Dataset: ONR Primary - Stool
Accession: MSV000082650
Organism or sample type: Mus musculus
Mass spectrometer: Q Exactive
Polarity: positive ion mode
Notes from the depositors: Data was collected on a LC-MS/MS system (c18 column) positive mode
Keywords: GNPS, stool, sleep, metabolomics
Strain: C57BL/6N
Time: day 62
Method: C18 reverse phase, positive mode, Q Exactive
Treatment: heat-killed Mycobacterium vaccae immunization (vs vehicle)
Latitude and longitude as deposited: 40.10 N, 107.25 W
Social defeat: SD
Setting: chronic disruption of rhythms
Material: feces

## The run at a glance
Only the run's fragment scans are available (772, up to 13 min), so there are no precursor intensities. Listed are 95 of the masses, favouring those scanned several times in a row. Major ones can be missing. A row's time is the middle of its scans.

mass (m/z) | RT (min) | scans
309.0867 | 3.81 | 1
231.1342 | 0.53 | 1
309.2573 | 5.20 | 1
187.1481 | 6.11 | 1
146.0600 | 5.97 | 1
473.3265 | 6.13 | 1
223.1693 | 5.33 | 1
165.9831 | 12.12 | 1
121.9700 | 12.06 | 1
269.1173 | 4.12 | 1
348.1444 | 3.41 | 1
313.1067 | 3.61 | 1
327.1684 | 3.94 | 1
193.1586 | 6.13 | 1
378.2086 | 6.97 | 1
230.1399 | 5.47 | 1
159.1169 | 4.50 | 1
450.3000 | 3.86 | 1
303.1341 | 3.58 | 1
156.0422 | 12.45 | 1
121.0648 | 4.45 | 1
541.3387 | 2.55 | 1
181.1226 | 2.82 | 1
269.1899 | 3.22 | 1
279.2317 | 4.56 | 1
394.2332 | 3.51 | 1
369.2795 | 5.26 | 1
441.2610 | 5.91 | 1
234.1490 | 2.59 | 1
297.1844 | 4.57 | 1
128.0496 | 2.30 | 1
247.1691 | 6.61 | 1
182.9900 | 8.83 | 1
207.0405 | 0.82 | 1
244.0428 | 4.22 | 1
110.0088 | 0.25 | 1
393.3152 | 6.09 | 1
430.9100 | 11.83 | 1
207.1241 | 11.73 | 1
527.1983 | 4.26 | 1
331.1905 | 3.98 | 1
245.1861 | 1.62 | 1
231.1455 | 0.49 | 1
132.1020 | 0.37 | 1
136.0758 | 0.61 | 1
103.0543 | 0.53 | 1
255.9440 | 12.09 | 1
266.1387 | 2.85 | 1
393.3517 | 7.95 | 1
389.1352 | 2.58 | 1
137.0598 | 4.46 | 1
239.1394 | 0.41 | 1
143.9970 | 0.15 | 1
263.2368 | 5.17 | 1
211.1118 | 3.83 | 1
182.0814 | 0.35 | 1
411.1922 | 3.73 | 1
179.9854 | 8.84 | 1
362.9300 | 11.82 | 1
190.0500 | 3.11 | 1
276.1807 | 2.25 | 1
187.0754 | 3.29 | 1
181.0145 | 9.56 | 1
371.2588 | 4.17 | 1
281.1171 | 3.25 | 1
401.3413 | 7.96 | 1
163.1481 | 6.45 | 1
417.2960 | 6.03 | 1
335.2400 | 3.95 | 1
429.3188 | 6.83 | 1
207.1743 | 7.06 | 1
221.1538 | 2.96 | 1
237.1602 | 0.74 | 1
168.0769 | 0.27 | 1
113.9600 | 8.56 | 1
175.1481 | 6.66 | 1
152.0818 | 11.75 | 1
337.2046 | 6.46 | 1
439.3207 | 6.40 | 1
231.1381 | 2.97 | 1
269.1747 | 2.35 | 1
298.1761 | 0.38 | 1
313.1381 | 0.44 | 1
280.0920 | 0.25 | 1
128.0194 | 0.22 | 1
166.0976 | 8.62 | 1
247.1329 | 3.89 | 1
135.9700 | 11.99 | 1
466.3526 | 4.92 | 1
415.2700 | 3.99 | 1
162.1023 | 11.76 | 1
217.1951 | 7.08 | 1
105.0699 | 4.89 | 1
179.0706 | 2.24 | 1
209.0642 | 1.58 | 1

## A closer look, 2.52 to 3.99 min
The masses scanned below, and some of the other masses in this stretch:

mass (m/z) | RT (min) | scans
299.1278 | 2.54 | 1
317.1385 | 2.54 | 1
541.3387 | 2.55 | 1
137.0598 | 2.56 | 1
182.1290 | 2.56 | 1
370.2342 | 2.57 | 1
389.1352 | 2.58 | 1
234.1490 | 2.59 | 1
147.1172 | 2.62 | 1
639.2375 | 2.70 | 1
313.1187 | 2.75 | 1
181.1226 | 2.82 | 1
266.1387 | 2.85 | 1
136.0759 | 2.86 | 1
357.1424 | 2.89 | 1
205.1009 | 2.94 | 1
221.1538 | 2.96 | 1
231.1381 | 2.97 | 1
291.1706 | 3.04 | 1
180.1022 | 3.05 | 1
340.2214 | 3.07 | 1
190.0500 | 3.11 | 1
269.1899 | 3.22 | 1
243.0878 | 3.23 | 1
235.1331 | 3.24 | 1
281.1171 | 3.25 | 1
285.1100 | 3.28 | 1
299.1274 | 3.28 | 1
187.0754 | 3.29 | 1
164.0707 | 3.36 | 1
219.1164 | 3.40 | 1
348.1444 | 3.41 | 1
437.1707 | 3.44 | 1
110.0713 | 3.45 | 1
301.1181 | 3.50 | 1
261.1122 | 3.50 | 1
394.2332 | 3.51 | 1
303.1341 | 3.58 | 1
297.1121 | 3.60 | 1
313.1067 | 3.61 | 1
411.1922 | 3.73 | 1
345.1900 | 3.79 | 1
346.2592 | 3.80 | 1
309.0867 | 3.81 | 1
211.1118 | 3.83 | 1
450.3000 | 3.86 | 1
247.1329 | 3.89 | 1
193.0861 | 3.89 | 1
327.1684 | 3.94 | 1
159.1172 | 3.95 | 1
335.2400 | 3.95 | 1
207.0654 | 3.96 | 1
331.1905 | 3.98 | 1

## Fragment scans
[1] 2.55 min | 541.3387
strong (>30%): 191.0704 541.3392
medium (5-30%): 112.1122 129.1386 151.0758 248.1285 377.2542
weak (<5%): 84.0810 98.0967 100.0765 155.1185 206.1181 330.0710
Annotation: Likely formula C30H44N4O5 ([M+H]+, ion C30H45N4O5+).
Peak assignments: 98.0967 C6H12N+ | 112.1122 C7H14N+ | 129.1386 C7H17N2+ | 151.0758 C9H11O2+ | 155.1185 C8H15N2O+ | 191.0704 C11H11O3+ | 248.1285 C14H18NO3+ | 377.2542 C20H33N4O3+ (loss of C10H12O2) | 541.3392 C30H45N4O5+ (precursor)

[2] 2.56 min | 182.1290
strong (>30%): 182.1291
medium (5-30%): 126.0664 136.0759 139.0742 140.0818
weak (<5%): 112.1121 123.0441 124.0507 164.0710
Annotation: Likely formula C9H15N3O ([M+H]+, ion C9H16N3O+).
Peak assignments: 112.1121 C7H14N+ (loss of C2H2N2O) | 124.0507 C5H6N3O+ (loss of C4H10) | 126.0664 C5H8N3O+ (loss of C4H8) | 136.0759 C8H10NO+ (loss of CH6N2) | 139.0742 C6H9N3O+• | 140.0818 C6H10N3O+ (loss of C3H6) | 182.1291 C9H16N3O+ (precursor)

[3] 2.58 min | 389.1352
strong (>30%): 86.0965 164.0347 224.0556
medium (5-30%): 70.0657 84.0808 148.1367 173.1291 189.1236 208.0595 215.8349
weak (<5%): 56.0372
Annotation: Likely formula C19H20N2O7 ([M+H]+, ion C19H21N2O7+). Class: Carboxylic acids and derivatives. A better scan would help confirm this.
Peak assignments: 70.0657 C4H8N+ | 84.0808 C5H10N+ | 86.0965 C5H12N+ | 164.0347 C8H6NO3+ | 224.0556 C10H10NO5+ (loss of C9H11NO2)

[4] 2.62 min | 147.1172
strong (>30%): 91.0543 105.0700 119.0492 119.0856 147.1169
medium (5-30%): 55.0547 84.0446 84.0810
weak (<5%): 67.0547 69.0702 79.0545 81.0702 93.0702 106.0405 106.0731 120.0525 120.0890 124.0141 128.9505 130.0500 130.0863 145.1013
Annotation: Mass differences fit C2H4 to 119.0856, C3H6 to 105.0700, C4H8 to 91.0543. By mass alone: 145.1013 C11H13+, 119.0856 C9H11+, 105.0700 C8H9+, 91.0543 C7H7+, 55.0547 C4H7+. Commonly read as 91.0543 (benzyl or tropylium), though other structures fit. No formula scored well. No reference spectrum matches.

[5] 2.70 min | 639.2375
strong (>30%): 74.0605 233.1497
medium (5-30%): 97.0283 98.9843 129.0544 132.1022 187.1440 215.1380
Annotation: By mass alone: 132.1022 C6H14NO2+, 74.0605 C3H8NO+. No formula scored well. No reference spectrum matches.

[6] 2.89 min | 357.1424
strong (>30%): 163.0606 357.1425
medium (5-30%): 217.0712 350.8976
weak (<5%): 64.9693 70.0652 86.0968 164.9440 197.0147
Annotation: Composition C17H22N2NaO5+; not identified further. This ion alone may not settle the call.
Peak assignments: 70.0652 C4H8N+ | 86.0968 C5H12N+ | 163.0606 C6H11O5+ (loss of C11H11N2Na) | 217.0712 C10H12NNaO3+• | 357.1425 C17H22N2NaO5+ (precursor)

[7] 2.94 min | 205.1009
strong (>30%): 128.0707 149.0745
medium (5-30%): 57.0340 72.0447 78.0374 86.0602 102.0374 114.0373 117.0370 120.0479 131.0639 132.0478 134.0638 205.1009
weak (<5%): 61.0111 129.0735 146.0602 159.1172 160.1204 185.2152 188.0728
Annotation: Likely formula C8H16N2O2S ([M+H]+, ion C8H17N2O2S+). Class: Carboxylic acids and derivatives.
Structure candidates for C8H16N2O2S [M+H]+, most likely first: 10% CCC(=O)NCCC(=O)NCCS (in silico) | 90% something else
Peak assignments: 57.0340 C3H5O+ (loss of C5H12N2OS) | 72.0447 C3H6NO+ (loss of C5H11NOS) | 78.0374 C2H8NS+ (loss of C6H9NO2) | 86.0602 C4H8NO+ (loss of C4H9NOS) | 102.0374 C4H8NS+ (loss of C4H9NO2) | 114.0373 C5H8NS+ (loss of C3H9NO2) | 117.0370 C5H9OS+ (loss of C3H8N2O) | 120.0479 C4H10NOS+ (loss of C4H7NO) | 128.0707 C6H10NO2+ (loss of C2H7NS) | 131.0639 C5H11N2S+ (loss of C3H6O2) | 132.0478 C5H10NOS+ (loss of C3H7NO) | 134.0638 C5H12NOS+ (loss of C3H5NO) | 149.0745 C5H13N2OS+ (loss of C3H4O) | 205.1009 C8H17N2O2S+ (precursor)

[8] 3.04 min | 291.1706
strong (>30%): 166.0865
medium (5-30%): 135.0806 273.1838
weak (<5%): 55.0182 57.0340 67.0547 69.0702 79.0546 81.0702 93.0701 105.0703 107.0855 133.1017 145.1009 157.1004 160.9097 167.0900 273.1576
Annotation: Best formula C16H22N2O3 as [M+H]+; not identified further.
Peak assignments: 135.0806 C9H11O+ (loss of C7H12N2O2) | 166.0865 C9H12NO2+ (loss of C7H11NO)

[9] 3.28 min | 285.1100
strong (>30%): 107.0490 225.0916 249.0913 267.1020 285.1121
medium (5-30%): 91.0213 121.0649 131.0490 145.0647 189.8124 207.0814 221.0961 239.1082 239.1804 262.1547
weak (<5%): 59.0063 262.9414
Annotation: Composition C15H18NaO4+; not identified further. This ion alone may not settle the call.
Peak assignments: 107.0490 C7H7O+ (loss of C8H11NaO3) | 121.0649 C8H9O+ (loss of C7H9NaO3) | 131.0490 C9H7O+ (loss of C6H11NaO3) | 145.0647 C10H9O+ (loss of C5H9NaO3) | 207.0814 C15H11O+ | 225.0916 C15H13O2+ | 285.1121 C15H18NaO4+ (precursor)

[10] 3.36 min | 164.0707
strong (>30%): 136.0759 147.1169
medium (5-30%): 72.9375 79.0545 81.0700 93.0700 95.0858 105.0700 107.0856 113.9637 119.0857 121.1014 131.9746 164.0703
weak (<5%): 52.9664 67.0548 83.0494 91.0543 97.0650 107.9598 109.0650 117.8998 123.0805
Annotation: Composition C9H10NO2+; not identified further.
Structure candidates for C9H11NO3 [M+H-H2O]+, most likely first: 15% Tyrosine, NC(Cc1ccc(O)cc1)C(=O)O | 5% 2-(2-imino-6-oxocyclohexylidene)propanoic acid, CC(C(=O)O)=C1C(=N)CCCC1=O | 4% CC(=O)c1c(CO)cnc(C)c1O | 3% 3-Hydroxyphenylalanine, NC(Cc1cccc(O)c1)C(=O)O | 73% something else
Peak assignments: 79.0545 C6H7+ (loss of C3H3NO2) | 81.0700 C6H9+ (loss of C3HNO2) | 91.0543 C7H7+ (loss of C2H3NO2) | 93.0700 C7H9+ (loss of C2HNO2) | 97.0650 C6H9O+ (loss of C3HNO) | 105.0700 C8H9+ (loss of CHNO2) | 109.0650 C7H9O+ (loss of C2HNO) | 136.0759 C8H10NO+ (loss of CO) | 164.0703 C9H10NO2+ (precursor)

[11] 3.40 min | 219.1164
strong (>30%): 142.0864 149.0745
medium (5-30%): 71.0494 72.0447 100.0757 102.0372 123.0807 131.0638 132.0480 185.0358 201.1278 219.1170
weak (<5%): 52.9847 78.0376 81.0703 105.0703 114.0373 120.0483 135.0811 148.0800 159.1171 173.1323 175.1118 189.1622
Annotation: Likely formula C9H18N2O2S ([M+H]+, ion C9H19N2O2S+). Class: Carboxylic acids and derivatives.
Structure candidates for C9H18N2O2S [M+H]+, most likely first: 16% CC(C)C(=O)NCCC(=O)NCCS (in silico) | 8% N-[3-oxo-3-(2-sulfanylethylamino)propyl]butanamide, CCCC(=O)NCCC(=O)NCCS | 76% something else
Peak assignments: 71.0494 C4H7O+ (loss of C5H12N2OS) | 72.0447 C3H6NO+ (loss of C6H13NOS) | 78.0376 C2H8NS+ (loss of C7H11NO2) | 100.0757 C5H10NO+ (loss of C4H9NOS) | 102.0372 C4H8NS+ (loss of C5H11NO2) | 114.0373 C5H8NS+ (loss of C4H11NO2) | 123.0807 C8H11O+ | 131.0638 C5H11N2S+ (loss of C4H8O2) | 132.0480 C5H10NOS+ (loss of C4H9NO) | 142.0864 C7H12NO2+ (loss of C2H7NS) | 149.0745 C5H13N2OS+ (loss of C4H6O) | 219.1170 C9H19N2O2S+ (precursor)

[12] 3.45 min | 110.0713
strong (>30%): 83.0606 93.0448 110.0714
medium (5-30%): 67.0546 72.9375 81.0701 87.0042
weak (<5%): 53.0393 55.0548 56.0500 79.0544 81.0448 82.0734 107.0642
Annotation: Composition C5H8N3+; not identified further.
Peak assignments: 55.0548 C4H7+ (loss of CHN3) | 56.0500 C3H6N+ (loss of C2H2N2) | 81.0448 C4H5N2+ (loss of CH3N) | 83.0606 C4H7N2+ (loss of HCN) | 93.0448 C5H5N2+ (loss of NH3) | 110.0714 C5H8N3+ (precursor)

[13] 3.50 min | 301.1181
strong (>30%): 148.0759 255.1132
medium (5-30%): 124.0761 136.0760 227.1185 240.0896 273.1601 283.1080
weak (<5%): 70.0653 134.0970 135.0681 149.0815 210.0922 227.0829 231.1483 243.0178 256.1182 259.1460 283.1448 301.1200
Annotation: Likely formula C16H16N2O4 ([M+H]+, ion C16H17N2O4+).
Peak assignments: 124.0761 C7H10NO+ (loss of C9H7NO3) | 136.0760 C8H10NO+ (loss of C8H7NO3) | 148.0759 C9H10NO+ (loss of C7H7NO3) | 227.1185 C14H15N2O+ (loss of C2H2O3) | 255.1132 C15H15N2O2+ (loss of CH2O2) | 283.1080 C16H15N2O3+ (loss of H2O) | 301.1200 C16H17N2O4+ (precursor)

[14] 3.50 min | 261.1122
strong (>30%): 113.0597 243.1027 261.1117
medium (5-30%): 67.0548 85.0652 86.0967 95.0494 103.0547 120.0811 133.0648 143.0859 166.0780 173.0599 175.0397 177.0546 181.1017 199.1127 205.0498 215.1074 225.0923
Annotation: Precursor ion composition C15H17O4+; no structure assigned.
Peak assignments: 67.0548 C5H7+ (loss of C10H10O4) | 85.0652 C5H9O+ (loss of C10H8O3) | 95.0494 C6H7O+ (loss of C9H10O3) | 103.0547 C8H7+ (loss of C7H10O4) | 113.0597 C6H9O2+ (loss of C9H8O2) | 133.0648 C9H9O+ (loss of C6H8O3) | 143.0859 C11H11+ (loss of C4H6O4) | 166.0780 C13H10+• | 173.0599 C11H9O2+ (loss of C4H8O2) | 175.0397 C10H7O3+ (loss of C5H10O) | 177.0546 C10H9O3+ (loss of C5H8O) | 181.1017 C14H13+ (loss of CH4O4) | 199.1127 C14H15O+ (loss of CH2O3) | 205.0498 C11H9O4+ (loss of C4H8) | 215.1074 C14H15O2+ (loss of CH2O2) | 225.0923 C15H13O2+ (loss of 2 H2O) | 243.1027 C15H15O3+ (loss of H2O) | 261.1117 C15H17O4+ (precursor)

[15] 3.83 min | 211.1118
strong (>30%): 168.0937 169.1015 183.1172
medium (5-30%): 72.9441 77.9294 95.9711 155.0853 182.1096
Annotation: Composition C15H15O+; not identified further.
Peak assignments: 155.0853 C12H11+ (loss of C3H4O) | 168.0937 C13H12+• | 169.1015 C13H13+ (loss of C2H2O) | 182.1096 C14H14+• | 183.1172 C14H15+ (loss of CO)

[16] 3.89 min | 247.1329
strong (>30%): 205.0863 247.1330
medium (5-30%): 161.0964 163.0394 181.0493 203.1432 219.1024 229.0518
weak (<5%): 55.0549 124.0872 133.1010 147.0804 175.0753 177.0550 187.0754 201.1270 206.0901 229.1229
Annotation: Composition C15H19O3+; not identified further.
Peak assignments: 161.0964 C11H13O+ (loss of C4H6O2) | 163.0394 C9H7O3+ (loss of C6H12) | 203.1432 C14H19O+ (loss of CO2) | 205.0863 C12H13O3+ (loss of C3H6) | 219.1024 C13H15O3+ (loss of C2H4) | 247.1330 C15H19O3+ (precursor)

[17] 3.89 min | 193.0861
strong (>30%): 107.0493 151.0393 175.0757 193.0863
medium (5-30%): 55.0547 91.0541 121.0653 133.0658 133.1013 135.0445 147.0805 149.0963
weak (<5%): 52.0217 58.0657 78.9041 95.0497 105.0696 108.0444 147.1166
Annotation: Composition C11H13O3+; not identified further.
Peak assignments: 55.0547 C4H7+ (loss of C7H6O3) | 91.0541 C7H7+ (loss of C4H6O3) | 95.0497 C6H7O+ (loss of C5H6O2) | 105.0696 C8H9+ (loss of C3H4O3) | 107.0493 C7H7O+ (loss of C4H6O2) | 121.0653 C8H9O+ (loss of C3H4O2) | 133.0658 C9H9O+ (loss of C2H4O2) | 135.0445 C8H7O2+ (loss of C3H6O) | 147.0805 C10H11O+ (loss of CH2O2) | 149.0963 C10H13O+ (loss of CO2) | 151.0393 C8H7O3+ (loss of C3H6) | 175.0757 C11H11O2+ (loss of H2O) | 193.0863 C11H13O3+ (precursor)

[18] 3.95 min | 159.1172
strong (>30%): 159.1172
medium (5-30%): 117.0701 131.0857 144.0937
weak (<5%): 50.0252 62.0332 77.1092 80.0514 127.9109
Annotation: Composition C12H15+; not identified further.
Peak assignments: 117.0701 C9H9+ (loss of C3H6) | 131.0857 C10H11+ (loss of C2H4) | 144.0937 C11H12+• | 159.1172 C12H15+ (precursor)

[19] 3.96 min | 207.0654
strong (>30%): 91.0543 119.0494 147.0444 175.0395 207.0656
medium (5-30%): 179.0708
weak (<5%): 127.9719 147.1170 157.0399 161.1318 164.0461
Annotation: [M+H-H2O]+, C11H12O5, COc1cc(C=CC(=O)O)cc(OC)c1O, Sinapic acid [level 2]. Compound class: Phenylpropanoids and polyketides > Cinnamic acids and derivatives.
Peak assignments: 91.0543 C7H7+ benzyl/tropylium | 119.0494 C8H7O+ (loss of C3H4O3) | 147.0444 C9H7O2+ coumaroyl acylium | 175.0395 C10H7O3+ (loss of CH4O) | 179.0708 C10H11O3+ (loss of CO) | 207.0656 C11H11O4+ (precursor)

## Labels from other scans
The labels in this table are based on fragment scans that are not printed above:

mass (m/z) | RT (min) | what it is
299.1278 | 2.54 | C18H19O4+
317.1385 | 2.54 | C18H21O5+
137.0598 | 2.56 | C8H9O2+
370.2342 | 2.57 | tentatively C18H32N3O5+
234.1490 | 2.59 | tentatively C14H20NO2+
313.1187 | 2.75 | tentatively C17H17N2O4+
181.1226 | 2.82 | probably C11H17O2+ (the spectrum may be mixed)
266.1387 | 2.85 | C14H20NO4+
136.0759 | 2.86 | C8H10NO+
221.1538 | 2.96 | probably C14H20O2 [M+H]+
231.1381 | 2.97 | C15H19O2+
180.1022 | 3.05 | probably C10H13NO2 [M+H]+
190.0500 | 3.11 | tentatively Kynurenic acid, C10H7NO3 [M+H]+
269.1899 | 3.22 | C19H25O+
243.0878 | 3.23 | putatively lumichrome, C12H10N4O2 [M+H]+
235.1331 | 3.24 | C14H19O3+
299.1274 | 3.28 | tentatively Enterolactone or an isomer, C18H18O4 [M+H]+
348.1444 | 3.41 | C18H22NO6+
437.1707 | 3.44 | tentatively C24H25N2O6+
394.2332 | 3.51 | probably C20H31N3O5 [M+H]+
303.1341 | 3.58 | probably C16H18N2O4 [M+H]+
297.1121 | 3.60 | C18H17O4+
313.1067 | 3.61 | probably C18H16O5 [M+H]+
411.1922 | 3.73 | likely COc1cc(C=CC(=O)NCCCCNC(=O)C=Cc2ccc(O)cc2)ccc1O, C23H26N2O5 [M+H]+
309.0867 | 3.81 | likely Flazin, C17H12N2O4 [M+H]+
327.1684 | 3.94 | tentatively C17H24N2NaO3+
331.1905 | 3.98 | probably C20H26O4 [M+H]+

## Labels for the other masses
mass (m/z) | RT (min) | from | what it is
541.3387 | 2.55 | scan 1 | probably C30H44N4O5 [M+H]+
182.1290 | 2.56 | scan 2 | probably C9H15N3O [M+H]+
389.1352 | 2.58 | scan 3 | probably C19H20N2O7 [M+H]+
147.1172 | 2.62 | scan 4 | unassigned
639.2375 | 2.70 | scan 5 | unassigned
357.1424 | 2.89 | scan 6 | probably C17H22N2NaO5+
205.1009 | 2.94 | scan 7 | probably C8H16N2O2S [M+H]+
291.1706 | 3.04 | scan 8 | probably C16H22N2O3 [M+H]+
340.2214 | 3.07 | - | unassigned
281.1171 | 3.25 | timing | probably [M+H-H2O]+ of the molecule that gives 299.1274 (tentatively Enterolactone or an isomer)
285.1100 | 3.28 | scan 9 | probably C15H18NaO4+
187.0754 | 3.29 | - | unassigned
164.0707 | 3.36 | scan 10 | C9H10NO2+
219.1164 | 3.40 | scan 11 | probably C9H18N2O2S [M+H]+
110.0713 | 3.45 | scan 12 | C5H8N3+
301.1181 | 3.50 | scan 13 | probably C16H16N2O4 [M+H]+
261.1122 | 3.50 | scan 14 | C15H17O4+
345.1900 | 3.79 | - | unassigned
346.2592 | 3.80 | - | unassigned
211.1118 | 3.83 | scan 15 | C15H15O+
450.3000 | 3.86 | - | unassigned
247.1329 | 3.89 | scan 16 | C15H19O3+
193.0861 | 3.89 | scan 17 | C11H13O3+
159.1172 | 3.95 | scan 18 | C12H15+
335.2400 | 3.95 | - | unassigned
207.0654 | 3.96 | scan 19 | putatively Sinapic acid, C11H12O5 [M+H-H2O]+

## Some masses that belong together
- At 3.28 min, 2 masses probably come from one molecule, tentatively Enterolactone or an isomer (C18H18O4): 299.1274 [M+H]+ and 281.1171 [M+H-H2O]+.